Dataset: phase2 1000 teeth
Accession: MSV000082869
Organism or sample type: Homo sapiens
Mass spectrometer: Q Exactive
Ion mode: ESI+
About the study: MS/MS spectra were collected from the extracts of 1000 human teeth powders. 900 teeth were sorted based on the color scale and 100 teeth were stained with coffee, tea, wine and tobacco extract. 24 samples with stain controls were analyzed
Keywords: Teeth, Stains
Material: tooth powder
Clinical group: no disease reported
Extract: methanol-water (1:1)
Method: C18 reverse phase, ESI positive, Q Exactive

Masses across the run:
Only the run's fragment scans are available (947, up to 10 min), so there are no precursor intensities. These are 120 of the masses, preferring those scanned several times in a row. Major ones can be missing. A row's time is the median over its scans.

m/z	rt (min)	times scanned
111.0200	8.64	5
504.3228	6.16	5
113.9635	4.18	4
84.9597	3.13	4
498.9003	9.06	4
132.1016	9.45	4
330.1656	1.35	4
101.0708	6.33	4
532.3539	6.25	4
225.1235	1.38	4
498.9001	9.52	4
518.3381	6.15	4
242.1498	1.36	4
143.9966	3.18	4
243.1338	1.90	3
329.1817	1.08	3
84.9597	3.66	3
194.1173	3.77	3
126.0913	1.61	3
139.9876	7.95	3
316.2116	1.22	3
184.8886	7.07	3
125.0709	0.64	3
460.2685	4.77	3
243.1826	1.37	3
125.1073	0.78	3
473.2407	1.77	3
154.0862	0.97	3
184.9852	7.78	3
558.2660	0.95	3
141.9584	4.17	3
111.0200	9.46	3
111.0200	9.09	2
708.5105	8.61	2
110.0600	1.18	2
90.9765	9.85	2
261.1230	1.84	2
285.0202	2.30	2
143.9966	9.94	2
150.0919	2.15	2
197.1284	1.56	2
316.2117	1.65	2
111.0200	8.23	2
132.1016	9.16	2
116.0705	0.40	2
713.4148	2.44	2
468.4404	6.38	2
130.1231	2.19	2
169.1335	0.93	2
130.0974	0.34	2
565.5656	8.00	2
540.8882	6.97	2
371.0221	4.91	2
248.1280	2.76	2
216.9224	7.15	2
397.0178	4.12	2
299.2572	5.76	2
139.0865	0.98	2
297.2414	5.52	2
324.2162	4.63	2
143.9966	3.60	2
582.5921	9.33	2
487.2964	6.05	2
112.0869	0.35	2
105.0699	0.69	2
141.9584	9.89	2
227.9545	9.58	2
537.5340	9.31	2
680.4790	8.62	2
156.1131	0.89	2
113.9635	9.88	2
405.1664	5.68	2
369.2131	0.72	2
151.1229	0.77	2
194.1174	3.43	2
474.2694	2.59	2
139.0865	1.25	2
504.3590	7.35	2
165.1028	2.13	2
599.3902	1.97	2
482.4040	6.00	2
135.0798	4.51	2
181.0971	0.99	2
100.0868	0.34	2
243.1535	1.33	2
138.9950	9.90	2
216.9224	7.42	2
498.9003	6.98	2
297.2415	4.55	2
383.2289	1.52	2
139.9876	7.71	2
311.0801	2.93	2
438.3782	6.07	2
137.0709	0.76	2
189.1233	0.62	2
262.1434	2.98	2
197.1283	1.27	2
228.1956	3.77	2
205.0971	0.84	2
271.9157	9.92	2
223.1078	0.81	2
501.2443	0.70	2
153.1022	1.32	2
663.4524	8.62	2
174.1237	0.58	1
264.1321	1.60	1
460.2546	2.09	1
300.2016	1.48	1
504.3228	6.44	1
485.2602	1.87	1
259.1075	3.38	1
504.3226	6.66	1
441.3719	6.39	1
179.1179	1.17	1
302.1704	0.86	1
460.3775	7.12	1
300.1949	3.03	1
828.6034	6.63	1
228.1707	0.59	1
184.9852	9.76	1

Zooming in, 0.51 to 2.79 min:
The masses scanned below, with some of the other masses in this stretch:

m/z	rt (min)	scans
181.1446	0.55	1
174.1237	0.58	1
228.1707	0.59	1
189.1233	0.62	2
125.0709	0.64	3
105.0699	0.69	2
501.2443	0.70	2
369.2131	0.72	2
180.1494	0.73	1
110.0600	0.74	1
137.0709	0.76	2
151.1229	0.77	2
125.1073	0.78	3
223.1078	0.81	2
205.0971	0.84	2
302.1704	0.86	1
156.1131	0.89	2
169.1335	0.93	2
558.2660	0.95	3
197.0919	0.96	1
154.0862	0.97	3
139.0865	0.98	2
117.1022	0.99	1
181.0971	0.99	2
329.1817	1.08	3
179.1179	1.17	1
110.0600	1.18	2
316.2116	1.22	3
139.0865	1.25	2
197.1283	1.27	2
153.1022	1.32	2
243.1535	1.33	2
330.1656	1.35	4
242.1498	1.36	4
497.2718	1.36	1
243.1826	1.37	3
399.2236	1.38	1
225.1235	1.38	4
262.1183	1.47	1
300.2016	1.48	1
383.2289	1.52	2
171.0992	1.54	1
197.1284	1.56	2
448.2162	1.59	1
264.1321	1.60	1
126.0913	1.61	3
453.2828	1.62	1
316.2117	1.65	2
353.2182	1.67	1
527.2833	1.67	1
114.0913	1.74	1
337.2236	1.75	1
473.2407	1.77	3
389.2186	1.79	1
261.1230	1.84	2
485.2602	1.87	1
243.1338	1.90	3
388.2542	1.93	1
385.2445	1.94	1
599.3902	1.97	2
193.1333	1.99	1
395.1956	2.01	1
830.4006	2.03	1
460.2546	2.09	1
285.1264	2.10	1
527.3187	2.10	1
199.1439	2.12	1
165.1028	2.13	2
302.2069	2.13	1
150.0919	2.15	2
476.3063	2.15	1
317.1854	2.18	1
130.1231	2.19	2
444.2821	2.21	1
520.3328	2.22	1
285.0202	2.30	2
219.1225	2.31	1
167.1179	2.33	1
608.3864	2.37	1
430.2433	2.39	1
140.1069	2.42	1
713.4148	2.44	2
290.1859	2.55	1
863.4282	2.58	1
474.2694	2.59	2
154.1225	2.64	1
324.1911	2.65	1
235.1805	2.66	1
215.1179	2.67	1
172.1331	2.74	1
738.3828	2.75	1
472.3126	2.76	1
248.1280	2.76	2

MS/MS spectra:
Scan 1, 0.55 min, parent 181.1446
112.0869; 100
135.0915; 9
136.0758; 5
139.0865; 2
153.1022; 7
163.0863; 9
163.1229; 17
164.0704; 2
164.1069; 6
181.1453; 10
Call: Tentative composition C9H17N4+.
Fragment ions: 181.1453 precursor | 135.0915 C8H11N2+ loss of CH6N2 | 112.0869 C5H10N3+ loss of C4H7N

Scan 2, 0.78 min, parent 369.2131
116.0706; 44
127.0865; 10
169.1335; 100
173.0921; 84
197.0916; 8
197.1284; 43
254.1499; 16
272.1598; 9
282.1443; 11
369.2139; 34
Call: Likely Pro-Val-Gly-Pro, CC(C)C(NC(=O)C1CCCN1)C(=O)NCC(=O)N1CCCC1C(=O)O or a close isomer (C17H28N4O5, [M+H]+).
Fragment ions: 369.2139 precursor | 282.1443 C13H20N3O4+ loss of C4H9NO | 272.1598 C12H22N3O4+ loss of C5H7NO | 254.1499 C12H20N3O3+ | 197.1284 C10H17N2O2+ | 197.0916 C9H13N2O3+ | 173.0921 C7H13N2O3+ | 169.1335 C9H17N2O+ | 127.0865 C6H11N2O+ | 116.0706 C5H10NO2+

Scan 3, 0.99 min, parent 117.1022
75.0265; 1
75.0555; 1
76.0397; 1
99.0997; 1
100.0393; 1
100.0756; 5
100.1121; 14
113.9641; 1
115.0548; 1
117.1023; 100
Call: Ion C5H13N2O+, likely [M+H]+ of C5H12N2O; structure open.

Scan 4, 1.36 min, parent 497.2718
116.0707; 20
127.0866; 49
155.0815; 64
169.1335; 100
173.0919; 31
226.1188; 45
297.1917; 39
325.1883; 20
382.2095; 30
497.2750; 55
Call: Small ions: 173.0919 C7H13N2O3+, 169.1335 C9H17N2O+, 155.0815 C7H11N2O2+, 127.0866 C6H11N2O+, 116.0707 C5H10NO2+.

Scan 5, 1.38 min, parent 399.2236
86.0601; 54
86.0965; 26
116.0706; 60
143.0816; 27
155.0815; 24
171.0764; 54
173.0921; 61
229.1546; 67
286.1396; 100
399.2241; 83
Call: Tentative composition C18H31N4O6+.
Fragment ions: 399.2241 precursor | 286.1396 C12H20N3O5+ | 229.1546 C11H21N2O3+ | 173.0921 C7H13N2O3+ | 171.0764 C7H11N2O3+ | 155.0815 C7H11N2O2+ | 143.0816 C6H11N2O2+ | 116.0706 C5H10NO2+ | 86.0965 C5H12N+ | 86.0601 C4H8NO+

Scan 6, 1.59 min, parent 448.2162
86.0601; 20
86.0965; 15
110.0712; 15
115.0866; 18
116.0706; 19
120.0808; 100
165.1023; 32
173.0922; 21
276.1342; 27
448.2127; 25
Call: [M+H]+ of C21H29N5O6; a weak lead is NC(=O)CCC(NC(=O)C(N)Cc1ccccc1)C(=O)NCC(=O)N1CCCC1C(=O)O or something close to it. Class: Polypeptides.
Fragment ions: 276.1342 C14H18N3O3+ | 173.0922 C7H13N2O3+ | 165.1023 C9H13N2O+ | 120.0808 C8H10N+ | 116.0706 C5H10NO2+ | 115.0866 C5H11N2O+ | 110.0712 C5H8N3+ | 86.0965 C5H12N+ | 86.0601 C4H8NO+

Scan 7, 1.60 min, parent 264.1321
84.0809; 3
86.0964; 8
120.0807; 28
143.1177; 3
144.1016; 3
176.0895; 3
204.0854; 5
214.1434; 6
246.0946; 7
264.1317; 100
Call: Tentative composition C11H19N3NaO3+. Another ion of the same compound would help confirm this.
Fragment ions: 264.1317 precursor | 144.1016 C7H14NO2+ | 143.1177 C7H15N2O+ | 120.0807 C8H10N+ | 86.0964 C5H12N+ | 84.0809 C5H10N+

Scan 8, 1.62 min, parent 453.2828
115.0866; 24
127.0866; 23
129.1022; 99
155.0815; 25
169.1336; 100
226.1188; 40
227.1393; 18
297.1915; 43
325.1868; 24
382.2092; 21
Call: Tentative composition C21H37N6O5+.
Fragment ions: 382.2092 C17H28N5O5+ loss of C4H9N | 325.1868 C15H25N4O4+ | 297.1915 C14H25N4O3+ | 227.1393 C11H19N2O3+ | 226.1188 C10H16N3O3+ | 169.1336 C9H17N2O+ | 155.0815 C7H11N2O2+ | 129.1022 C6H13N2O+ | 127.0866 C6H11N2O+ | 115.0866 C5H11N2O+

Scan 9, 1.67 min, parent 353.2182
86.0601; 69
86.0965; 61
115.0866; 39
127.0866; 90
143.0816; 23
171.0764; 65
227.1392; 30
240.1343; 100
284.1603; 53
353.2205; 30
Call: Ion C17H29N4O4+, likely [M+H]+ of C17H28N4O4; structure open.
Fragment ions: 353.2205 precursor | 284.1603 C13H22N3O4+ loss of C4H7N | 240.1343 C11H18N3O3+ | 227.1392 C11H19N2O3+ | 171.0764 C7H11N2O3+ | 143.0816 C6H11N2O2+ | 127.0866 C6H11N2O+ | 115.0866 C5H11N2O+ | 86.0965 C5H12N+ | 86.0601 C4H8NO+

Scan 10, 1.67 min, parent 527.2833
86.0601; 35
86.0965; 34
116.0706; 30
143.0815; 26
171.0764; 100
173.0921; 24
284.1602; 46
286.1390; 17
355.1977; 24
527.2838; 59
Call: Tentative composition C23H39N6O8+.
Fragment ions: 527.2838 precursor | 355.1977 C16H27N4O5+ | 286.1390 C12H20N3O5+ | 284.1602 C13H22N3O4+ | 173.0921 C7H13N2O3+ | 171.0764 C7H11N2O3+ | 143.0815 C6H11N2O2+ | 116.0706 C5H10NO2+ | 86.0965 C5H12N+ | 86.0601 C4H8NO+

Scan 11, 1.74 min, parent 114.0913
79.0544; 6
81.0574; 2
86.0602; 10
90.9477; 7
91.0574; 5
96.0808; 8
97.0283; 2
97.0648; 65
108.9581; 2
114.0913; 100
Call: Composition C6H12NO+; not identified further.
Fragment ions: 114.0913 precursor | 97.0648 C6H9O+ loss of NH3 | 96.0808 C6H10N+ loss of H2O | 86.0602 C4H8NO+ loss of C2H4 | 79.0544 C6H7+ loss of H2O + NH3

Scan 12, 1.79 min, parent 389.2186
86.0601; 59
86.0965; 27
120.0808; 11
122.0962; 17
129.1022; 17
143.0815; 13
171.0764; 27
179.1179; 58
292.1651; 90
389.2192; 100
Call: Small ions: 171.0764 C7H11N2O3+, 143.0815 C6H11N2O2+, 129.1022 C6H13N2O+, 122.0962 C8H12N+, 120.0808 C8H10N+, 86.0965 C5H12N+, 86.0601 C4H8NO+.

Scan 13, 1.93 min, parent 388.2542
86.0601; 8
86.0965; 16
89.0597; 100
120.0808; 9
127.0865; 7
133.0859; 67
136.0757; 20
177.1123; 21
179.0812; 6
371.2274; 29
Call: Composition C16H38NO9+; not identified further.
Fragment ions: 371.2274 C16H35O9+ loss of NH3 | 177.1123 C8H17O4+ | 133.0859 C6H13O3+ | 89.0597 C4H9O2+

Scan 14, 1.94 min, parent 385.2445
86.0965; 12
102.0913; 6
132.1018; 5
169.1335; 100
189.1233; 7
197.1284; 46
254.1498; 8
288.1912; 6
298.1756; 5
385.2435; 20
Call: Ion C18H33N4O5+, likely [M+H]+ of C18H32N4O5; structure open.
Chance of each structure for C18H32N4O5 [M+H]+: CCC(C)C(NC(=O)CNC(=O)C(NC(=O)C1CCCN1)C(C)C)C(=O)O (in silico), p=6% | CC(C)CC(NC(=O)CNC(=O)C(NC(=O)C1CCCN1)C(C)C)C(=O)O (in silico), p=4% | not listed, p=90%
Fragment ions: 385.2435 precursor | 298.1756 C14H24N3O4+ loss of C4H9NO | 288.1912 C13H26N3O4+ loss of C5H7NO | 254.1498 C12H20N3O3+ | 197.1284 C10H17N2O2+ | 189.1233 C8H17N2O3+ | 169.1335 C9H17N2O+ | 132.1018 C6H14NO2+ | 102.0913 C5H12NO+ | 86.0965 C5H12N+

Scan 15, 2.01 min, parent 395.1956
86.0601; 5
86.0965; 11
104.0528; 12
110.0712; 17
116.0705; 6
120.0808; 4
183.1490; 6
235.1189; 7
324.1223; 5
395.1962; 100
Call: Composition C23H27N2O4+; not identified further.
Fragment ions: 395.1962 precursor | 324.1223 C19H18NO4+ loss of C4H9N | 183.1490 C10H19N2O+ | 120.0808 C8H10N+ | 116.0705 C5H10NO2+ | 86.0965 C5H12N+ | 86.0601 C4H8NO+

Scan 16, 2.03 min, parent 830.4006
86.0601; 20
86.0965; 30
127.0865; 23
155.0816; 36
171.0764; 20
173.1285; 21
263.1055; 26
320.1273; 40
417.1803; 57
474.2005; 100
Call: Small ions: 173.1285 C8H17N2O2+, 171.0764 C7H11N2O3+, 155.0816 C7H11N2O2+, 127.0865 C6H11N2O+, 86.0965 C5H12N+, 86.0601 C4H8NO+.

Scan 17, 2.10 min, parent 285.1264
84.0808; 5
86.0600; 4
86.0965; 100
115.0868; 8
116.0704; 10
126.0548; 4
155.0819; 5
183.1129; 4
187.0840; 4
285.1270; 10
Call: Tentatively Articaine, CCCNC(C)C(=O)Nc1c(C)csc1C(=O)OC (C13H20N2O3S, [M+H]+). Class: Thiophenes.
Chance of each structure for C13H20N2O3S [M+H]+: Articaine, CCCNC(C)C(=O)Nc1c(C)csc1C(=O)OC, p=53% | N-(4-sulfamoylphenyl)heptanamide, CCCCCCC(=O)Nc1ccc(S(N)(=O)=O)cc1, p=3% | not listed, p=44%
Fragment ions: 285.1270 precursor | 183.1129 C9H15N2O2+ | 155.0819 C7H11N2O2+ | 126.0548 C6H8NO2+ | 116.0704 C5H10NO2+ | 115.0868 C5H11N2O+ | 86.0965 C5H12N+ | 84.0808 C5H10N+

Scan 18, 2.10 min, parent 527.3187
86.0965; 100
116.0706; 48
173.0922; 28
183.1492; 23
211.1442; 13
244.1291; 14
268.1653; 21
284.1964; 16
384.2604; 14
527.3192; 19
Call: Tentative composition C24H43N6O7+.
Fragment ions: 527.3192 precursor | 384.2604 C18H34N5O4+ | 284.1964 C14H26N3O3+ | 268.1653 C13H22N3O3+ | 244.1291 C10H18N3O4+ | 211.1442 C11H19N2O2+ | 183.1492 C10H19N2O+ | 173.0922 C7H13N2O3+ | 116.0706 C5H10NO2+ | 86.0965 C5H12N+

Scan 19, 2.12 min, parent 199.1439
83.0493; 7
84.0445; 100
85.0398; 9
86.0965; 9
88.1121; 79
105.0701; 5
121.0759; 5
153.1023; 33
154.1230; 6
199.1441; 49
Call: Composition C10H19N2O2+; not identified further. Class: Carboxylic acids and derivatives.
Fragment ions: 199.1441 precursor | 154.1230 C9H16NO+ loss of CH3NO | 153.1023 C8H13N2O+ loss of C2H6O | 121.0759 C7H9N2+ | 105.0701 C8H9+ | 88.1121 C5H14N+ | 86.0965 C5H12N+ | 85.0398 C3H5N2O+ | 84.0445 C4H6NO+ | 83.0493 C5H7O+

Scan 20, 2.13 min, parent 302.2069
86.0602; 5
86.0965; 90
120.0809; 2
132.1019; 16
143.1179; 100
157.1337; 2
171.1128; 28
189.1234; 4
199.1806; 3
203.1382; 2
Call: Ion C14H28N3O4+, likely [M+H]+ of C14H27N3O4; structure open.
Chance of each structure for C14H27N3O4 [M+H]+: Ala-Val-Leu, CC(C)CC(NC(=O)C(NC(=O)C(C)N)C(C)C)C(=O)O, p=9% | Ala-Val-Ile, CCC(C)C(NC(=O)C(NC(=O)C(C)N)C(C)C)C(=O)O, p=6% | not listed, p=85%
Fragment ions: 189.1234 C8H17N2O3+ | 171.1128 C8H15N2O2+ | 143.1179 C7H15N2O+ | 132.1019 C6H14NO2+ | 86.0965 C5H12N+ | 86.0602 C4H8NO+

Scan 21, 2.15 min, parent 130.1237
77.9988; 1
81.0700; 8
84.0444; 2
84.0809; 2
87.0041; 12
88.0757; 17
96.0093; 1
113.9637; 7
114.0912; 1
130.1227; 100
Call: Neutral losses: C3H6 to 88.0757, C2H6O to 84.0809. Small ions: 88.0757 C4H10NO+, 84.0809 C5H10N+.

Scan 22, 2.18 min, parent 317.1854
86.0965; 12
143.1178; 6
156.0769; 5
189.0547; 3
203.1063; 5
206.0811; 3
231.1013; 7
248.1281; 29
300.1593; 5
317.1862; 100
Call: Ion C18H25N2O3+; neutral C18H24N2O3, RDBE 8; structure open.
Fragment ions: 317.1862 precursor | 300.1593 C18H22NO3+ loss of NH3 | 248.1281 C14H18NO3+ loss of C4H7N | 231.1013 C14H15O3+ loss of C4H10N2 | 206.0811 C11H12NO3+ | 203.1063 C13H15O2+ | 189.0547 C11H9O3+ | 143.1178 C7H15N2O+ | 86.0965 C5H12N+

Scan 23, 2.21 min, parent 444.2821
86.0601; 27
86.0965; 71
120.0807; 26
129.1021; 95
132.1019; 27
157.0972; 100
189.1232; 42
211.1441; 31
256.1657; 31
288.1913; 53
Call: Ion C20H38N5O6+, likely [M+H]+ of C20H37N5O6; structure open.
Fragment ions: 288.1913 C13H26N3O4+ | 256.1657 C12H22N3O3+ | 211.1441 C11H19N2O2+ | 189.1232 C8H17N2O3+ | 157.0972 C7H13N2O2+ | 132.1019 C6H14NO2+ | 129.1021 C6H13N2O+ | 120.0807 C8H10N+ | 86.0965 C5H12N+ | 86.0601 C4H8NO+

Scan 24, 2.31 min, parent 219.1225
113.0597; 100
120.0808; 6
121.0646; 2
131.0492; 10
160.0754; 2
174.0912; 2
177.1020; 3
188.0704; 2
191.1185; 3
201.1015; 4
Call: Ion C10H19O5+, likely [M+H]+ of C10H18O5; structure open.
Chance of each structure for C10H18O5 [M+H]+: CC(=O)CCCC(=O)OCCOCCO (in silico), p=7% | 2-[2-(2-hydroxyethoxy)ethoxy]ethyl 2-methylprop-2-enoate, C=C(C)C(=O)OCCOCCOCCO, p=7% | O=C(OCCOCCOCCO)C1CC1 (in silico), p=7% | not listed, p=79%
Fragment ions: 131.0492 C9H7O+ | 113.0597 C6H9O2+

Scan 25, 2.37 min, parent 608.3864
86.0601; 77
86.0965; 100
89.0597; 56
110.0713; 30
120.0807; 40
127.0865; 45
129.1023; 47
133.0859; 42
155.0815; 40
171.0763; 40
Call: Composition C26H58NO14+; not identified further. A better scan would help confirm this.
Fragment ions: 133.0859 C6H13O3+ | 89.0597 C4H9O2+

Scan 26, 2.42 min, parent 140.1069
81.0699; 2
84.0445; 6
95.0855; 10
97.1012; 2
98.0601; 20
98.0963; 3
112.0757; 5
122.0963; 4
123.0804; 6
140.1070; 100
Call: Composition C8H14NO+; not identified further.
Fragment ions: 140.1070 precursor | 123.0804 C8H11O+ loss of NH3 | 122.0963 C8H12N+ loss of H2O | 112.0757 C6H10NO+ loss of C2H4 | 98.0963 C6H12N+ loss of C2H2O | 98.0601 C5H8NO+ loss of C3H6 | 97.1012 C7H13+ loss of HNCO | 95.0855 C7H11+ loss of CH3NO | 84.0445 C4H6NO+ loss of C4H8 | 81.0699 C6H9+ loss of C2H5NO

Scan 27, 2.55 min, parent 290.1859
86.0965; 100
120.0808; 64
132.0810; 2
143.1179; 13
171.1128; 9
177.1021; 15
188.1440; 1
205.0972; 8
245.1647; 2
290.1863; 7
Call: Tentative composition C16H24N3O2+. A better scan would help confirm this.
Fragment ions: 290.1863 precursor | 205.0972 C11H13N2O2+ loss of C5H11N | 177.1021 C10H13N2O+ | 171.1128 C8H15N2O2+ | 143.1179 C7H15N2O+ | 120.0808 C8H10N+ | 86.0965 C5H12N+

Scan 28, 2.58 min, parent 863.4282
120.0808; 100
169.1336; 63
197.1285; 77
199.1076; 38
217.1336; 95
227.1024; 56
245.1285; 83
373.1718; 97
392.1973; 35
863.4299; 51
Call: Ion C43H59N8O11+, likely [M+H]+ of C43H58N8O11; structure open. Class: Peptidomimetics.
Fragment ions: 863.4299 precursor | 245.1285 C14H17N2O2+ | 227.1024 C10H15N2O4+ | 217.1336 C13H17N2O+ | 199.1076 C9H15N2O3+ | 197.1285 C10H17N2O2+ | 169.1336 C9H17N2O+ | 120.0808 C8H10N+

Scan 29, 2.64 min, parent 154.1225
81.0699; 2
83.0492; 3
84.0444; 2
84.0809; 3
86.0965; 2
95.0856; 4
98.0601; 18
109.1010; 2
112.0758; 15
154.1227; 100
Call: Composition C9H16NO+; not identified further.
Fragment ions: 154.1227 precursor | 112.0758 C6H10NO+ loss of C3H6 | 109.1010 C8H13+ loss of CH3NO | 98.0601 C5H8NO+ loss of C4H8 | 95.0856 C7H11+ loss of C2H5NO | 86.0965 C5H12N+ loss of C4H4O | 84.0809 C5H10N+ loss of C4H6O | 84.0444 C4H6NO+ loss of C5H10 | 83.0492 C5H7O+ loss of C4H9N | 81.0699 C6H9+ loss of C3H7NO

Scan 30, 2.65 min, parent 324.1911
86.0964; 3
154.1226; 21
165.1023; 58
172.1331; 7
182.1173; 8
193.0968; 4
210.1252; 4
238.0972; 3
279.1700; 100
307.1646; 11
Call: Tentative composition C16H26N3O4+.
Fragment ions: 307.1646 C16H23N2O4+ loss of NH3 | 279.1700 C15H23N2O3+ loss of CH3NO | 193.0968 C10H13N2O2+ | 182.1173 C10H16NO2+ | 172.1331 C9H18NO2+ | 165.1023 C9H13N2O+ | 154.1226 C9H16NO+

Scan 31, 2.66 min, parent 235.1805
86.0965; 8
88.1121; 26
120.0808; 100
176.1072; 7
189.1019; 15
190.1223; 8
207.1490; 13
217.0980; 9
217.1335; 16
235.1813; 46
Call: Ion C14H23N2O+, likely [M+H]+ of C14H22N2O; structure open.
Fragment ions: 235.1813 precursor | 207.1490 C12H19N2O+ loss of C2H4 | 190.1223 C12H16NO+ loss of C2H7N | 176.1072 C11H14NO+ loss of C3H9N | 120.0808 C8H10N+ | 88.1121 C5H14N+ | 86.0965 C5H12N+

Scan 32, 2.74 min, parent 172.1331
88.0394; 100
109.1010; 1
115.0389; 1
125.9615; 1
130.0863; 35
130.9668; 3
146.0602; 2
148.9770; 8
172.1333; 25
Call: Ion C9H18NO2+, likely [M+H]+ of C9H17NO2; structure open.
Fragment ions: 172.1333 precursor | 130.0863 C6H12NO2+ loss of C3H6 | 88.0394 C3H6NO2+ loss of C6H12

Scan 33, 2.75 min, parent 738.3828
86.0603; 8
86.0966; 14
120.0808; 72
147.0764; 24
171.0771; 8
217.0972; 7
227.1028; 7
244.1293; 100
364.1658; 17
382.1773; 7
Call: Small ions: 147.0764 C5H11N2O3+, 120.0808 C8H10N+, 86.0966 C5H12N+, 86.0603 C4H8NO+.

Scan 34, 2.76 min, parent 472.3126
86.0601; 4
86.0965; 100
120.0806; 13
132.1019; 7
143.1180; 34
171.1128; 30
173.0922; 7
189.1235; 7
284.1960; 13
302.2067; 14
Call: Ion C22H42N5O6+, likely [M+H]+ of C22H41N5O6; structure open.
Chance of each structure for C22H41N5O6 [M+H]+: CC(C)CC(NC(=O)CNC(=O)C(CC(C)C)NC(=O)C(CC(C)C)NC(=O)CN)C(=O)O (in silico), p=11% | not listed, p=89%
Fragment ions: 302.2067 C14H28N3O4+ | 284.1960 C14H26N3O3+ | 189.1235 C8H17N2O3+ | 173.0922 C7H13N2O3+ | 171.1128 C8H15N2O2+ | 143.1180 C7H15N2O+ | 132.1019 C6H14NO2+ | 120.0806 C8H10N+ | 86.0965 C5H12N+

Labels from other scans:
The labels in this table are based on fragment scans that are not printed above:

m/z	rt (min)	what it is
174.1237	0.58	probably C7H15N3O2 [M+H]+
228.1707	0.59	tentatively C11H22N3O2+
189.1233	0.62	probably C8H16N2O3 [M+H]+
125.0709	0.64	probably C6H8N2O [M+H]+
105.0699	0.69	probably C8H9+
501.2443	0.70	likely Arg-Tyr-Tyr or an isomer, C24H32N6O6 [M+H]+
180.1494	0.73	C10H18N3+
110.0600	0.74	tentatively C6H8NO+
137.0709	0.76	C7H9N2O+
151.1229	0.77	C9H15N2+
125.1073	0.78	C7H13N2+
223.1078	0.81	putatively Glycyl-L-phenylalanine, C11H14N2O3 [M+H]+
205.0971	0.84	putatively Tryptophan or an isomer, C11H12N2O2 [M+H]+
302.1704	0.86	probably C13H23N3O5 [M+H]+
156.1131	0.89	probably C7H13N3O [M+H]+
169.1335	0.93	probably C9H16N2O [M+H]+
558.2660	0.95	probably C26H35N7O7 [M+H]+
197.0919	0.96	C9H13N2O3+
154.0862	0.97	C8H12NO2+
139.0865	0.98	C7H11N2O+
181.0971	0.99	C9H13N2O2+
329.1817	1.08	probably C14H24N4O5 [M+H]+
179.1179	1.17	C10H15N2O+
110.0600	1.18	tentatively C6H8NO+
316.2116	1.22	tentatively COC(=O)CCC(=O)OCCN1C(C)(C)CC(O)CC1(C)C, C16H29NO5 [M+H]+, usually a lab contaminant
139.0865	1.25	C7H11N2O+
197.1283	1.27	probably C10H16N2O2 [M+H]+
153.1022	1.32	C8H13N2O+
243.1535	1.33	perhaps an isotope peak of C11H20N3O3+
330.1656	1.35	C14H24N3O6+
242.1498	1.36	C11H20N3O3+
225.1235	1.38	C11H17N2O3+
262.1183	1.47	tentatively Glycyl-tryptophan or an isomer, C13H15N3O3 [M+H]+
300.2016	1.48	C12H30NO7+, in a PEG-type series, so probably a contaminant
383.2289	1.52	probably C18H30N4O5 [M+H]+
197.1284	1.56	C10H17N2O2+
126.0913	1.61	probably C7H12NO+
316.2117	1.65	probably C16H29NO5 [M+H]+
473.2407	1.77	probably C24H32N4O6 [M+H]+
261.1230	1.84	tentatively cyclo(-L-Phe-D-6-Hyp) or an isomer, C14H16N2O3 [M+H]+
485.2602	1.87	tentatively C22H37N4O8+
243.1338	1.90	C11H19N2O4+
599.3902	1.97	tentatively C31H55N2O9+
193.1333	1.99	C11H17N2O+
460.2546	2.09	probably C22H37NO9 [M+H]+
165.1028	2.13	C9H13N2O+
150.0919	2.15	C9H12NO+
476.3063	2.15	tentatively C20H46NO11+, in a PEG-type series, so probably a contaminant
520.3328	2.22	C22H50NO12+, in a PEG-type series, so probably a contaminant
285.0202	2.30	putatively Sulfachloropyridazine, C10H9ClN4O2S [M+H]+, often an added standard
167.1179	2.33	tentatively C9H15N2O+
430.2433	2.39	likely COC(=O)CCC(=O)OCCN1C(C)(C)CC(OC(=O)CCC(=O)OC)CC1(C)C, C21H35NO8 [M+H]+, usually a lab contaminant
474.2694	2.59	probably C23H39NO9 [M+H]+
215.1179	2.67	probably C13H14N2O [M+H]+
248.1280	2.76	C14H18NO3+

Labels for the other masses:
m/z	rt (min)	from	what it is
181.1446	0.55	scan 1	tentatively C9H17N4+
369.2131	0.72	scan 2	likely Pro-Val-Gly-Pro or an isomer, C17H28N4O5 [M+H]+
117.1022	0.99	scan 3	probably C5H12N2O [M+H]+
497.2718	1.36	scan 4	unlabelled
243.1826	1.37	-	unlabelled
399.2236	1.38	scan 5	tentatively C18H31N4O6+
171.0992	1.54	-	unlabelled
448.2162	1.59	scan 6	tentatively NC(=O)CCC(NC(=O)C(N)Cc1ccccc1)C(=O)NCC(=O)N1CCCC1C(=O)O or an isomer, C21H29N5O6 [M+H]+
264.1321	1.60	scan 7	tentatively C11H19N3NaO3+
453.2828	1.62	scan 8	tentatively C21H37N6O5+
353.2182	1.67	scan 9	probably C17H28N4O4 [M+H]+
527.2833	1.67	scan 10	tentatively C23H39N6O8+
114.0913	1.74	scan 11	C6H12NO+
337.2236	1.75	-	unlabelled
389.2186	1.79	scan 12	unlabelled
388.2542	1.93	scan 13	C16H38NO9+, in a PEG-type series, so probably a contaminant
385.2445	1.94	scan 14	probably C18H32N4O5 [M+H]+
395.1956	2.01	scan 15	C23H27N2O4+
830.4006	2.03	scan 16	unlabelled
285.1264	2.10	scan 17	tentatively Articaine, C13H20N2O3S [M+H]+
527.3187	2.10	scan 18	tentatively C24H43N6O7+
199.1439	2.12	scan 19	C10H19N2O2+
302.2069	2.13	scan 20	probably C14H27N3O4 [M+H]+
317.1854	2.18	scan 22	C18H25N2O3+
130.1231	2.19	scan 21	unlabelled
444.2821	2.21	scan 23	probably C20H37N5O6 [M+H]+
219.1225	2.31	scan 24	probably C10H18O5 [M+H]+
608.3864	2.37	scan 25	probably C26H58NO14+
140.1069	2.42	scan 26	C8H14NO+
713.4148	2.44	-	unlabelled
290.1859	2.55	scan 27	tentatively C16H24N3O2+
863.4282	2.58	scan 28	probably C43H58N8O11 [M+H]+
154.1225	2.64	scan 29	C9H16NO+
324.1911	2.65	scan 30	tentatively C16H26N3O4+
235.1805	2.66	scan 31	probably C14H22N2O [M+H]+
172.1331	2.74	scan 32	probably C9H17NO2 [M+H]+
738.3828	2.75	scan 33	unlabelled
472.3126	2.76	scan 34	probably C22H41N5O6 [M+H]+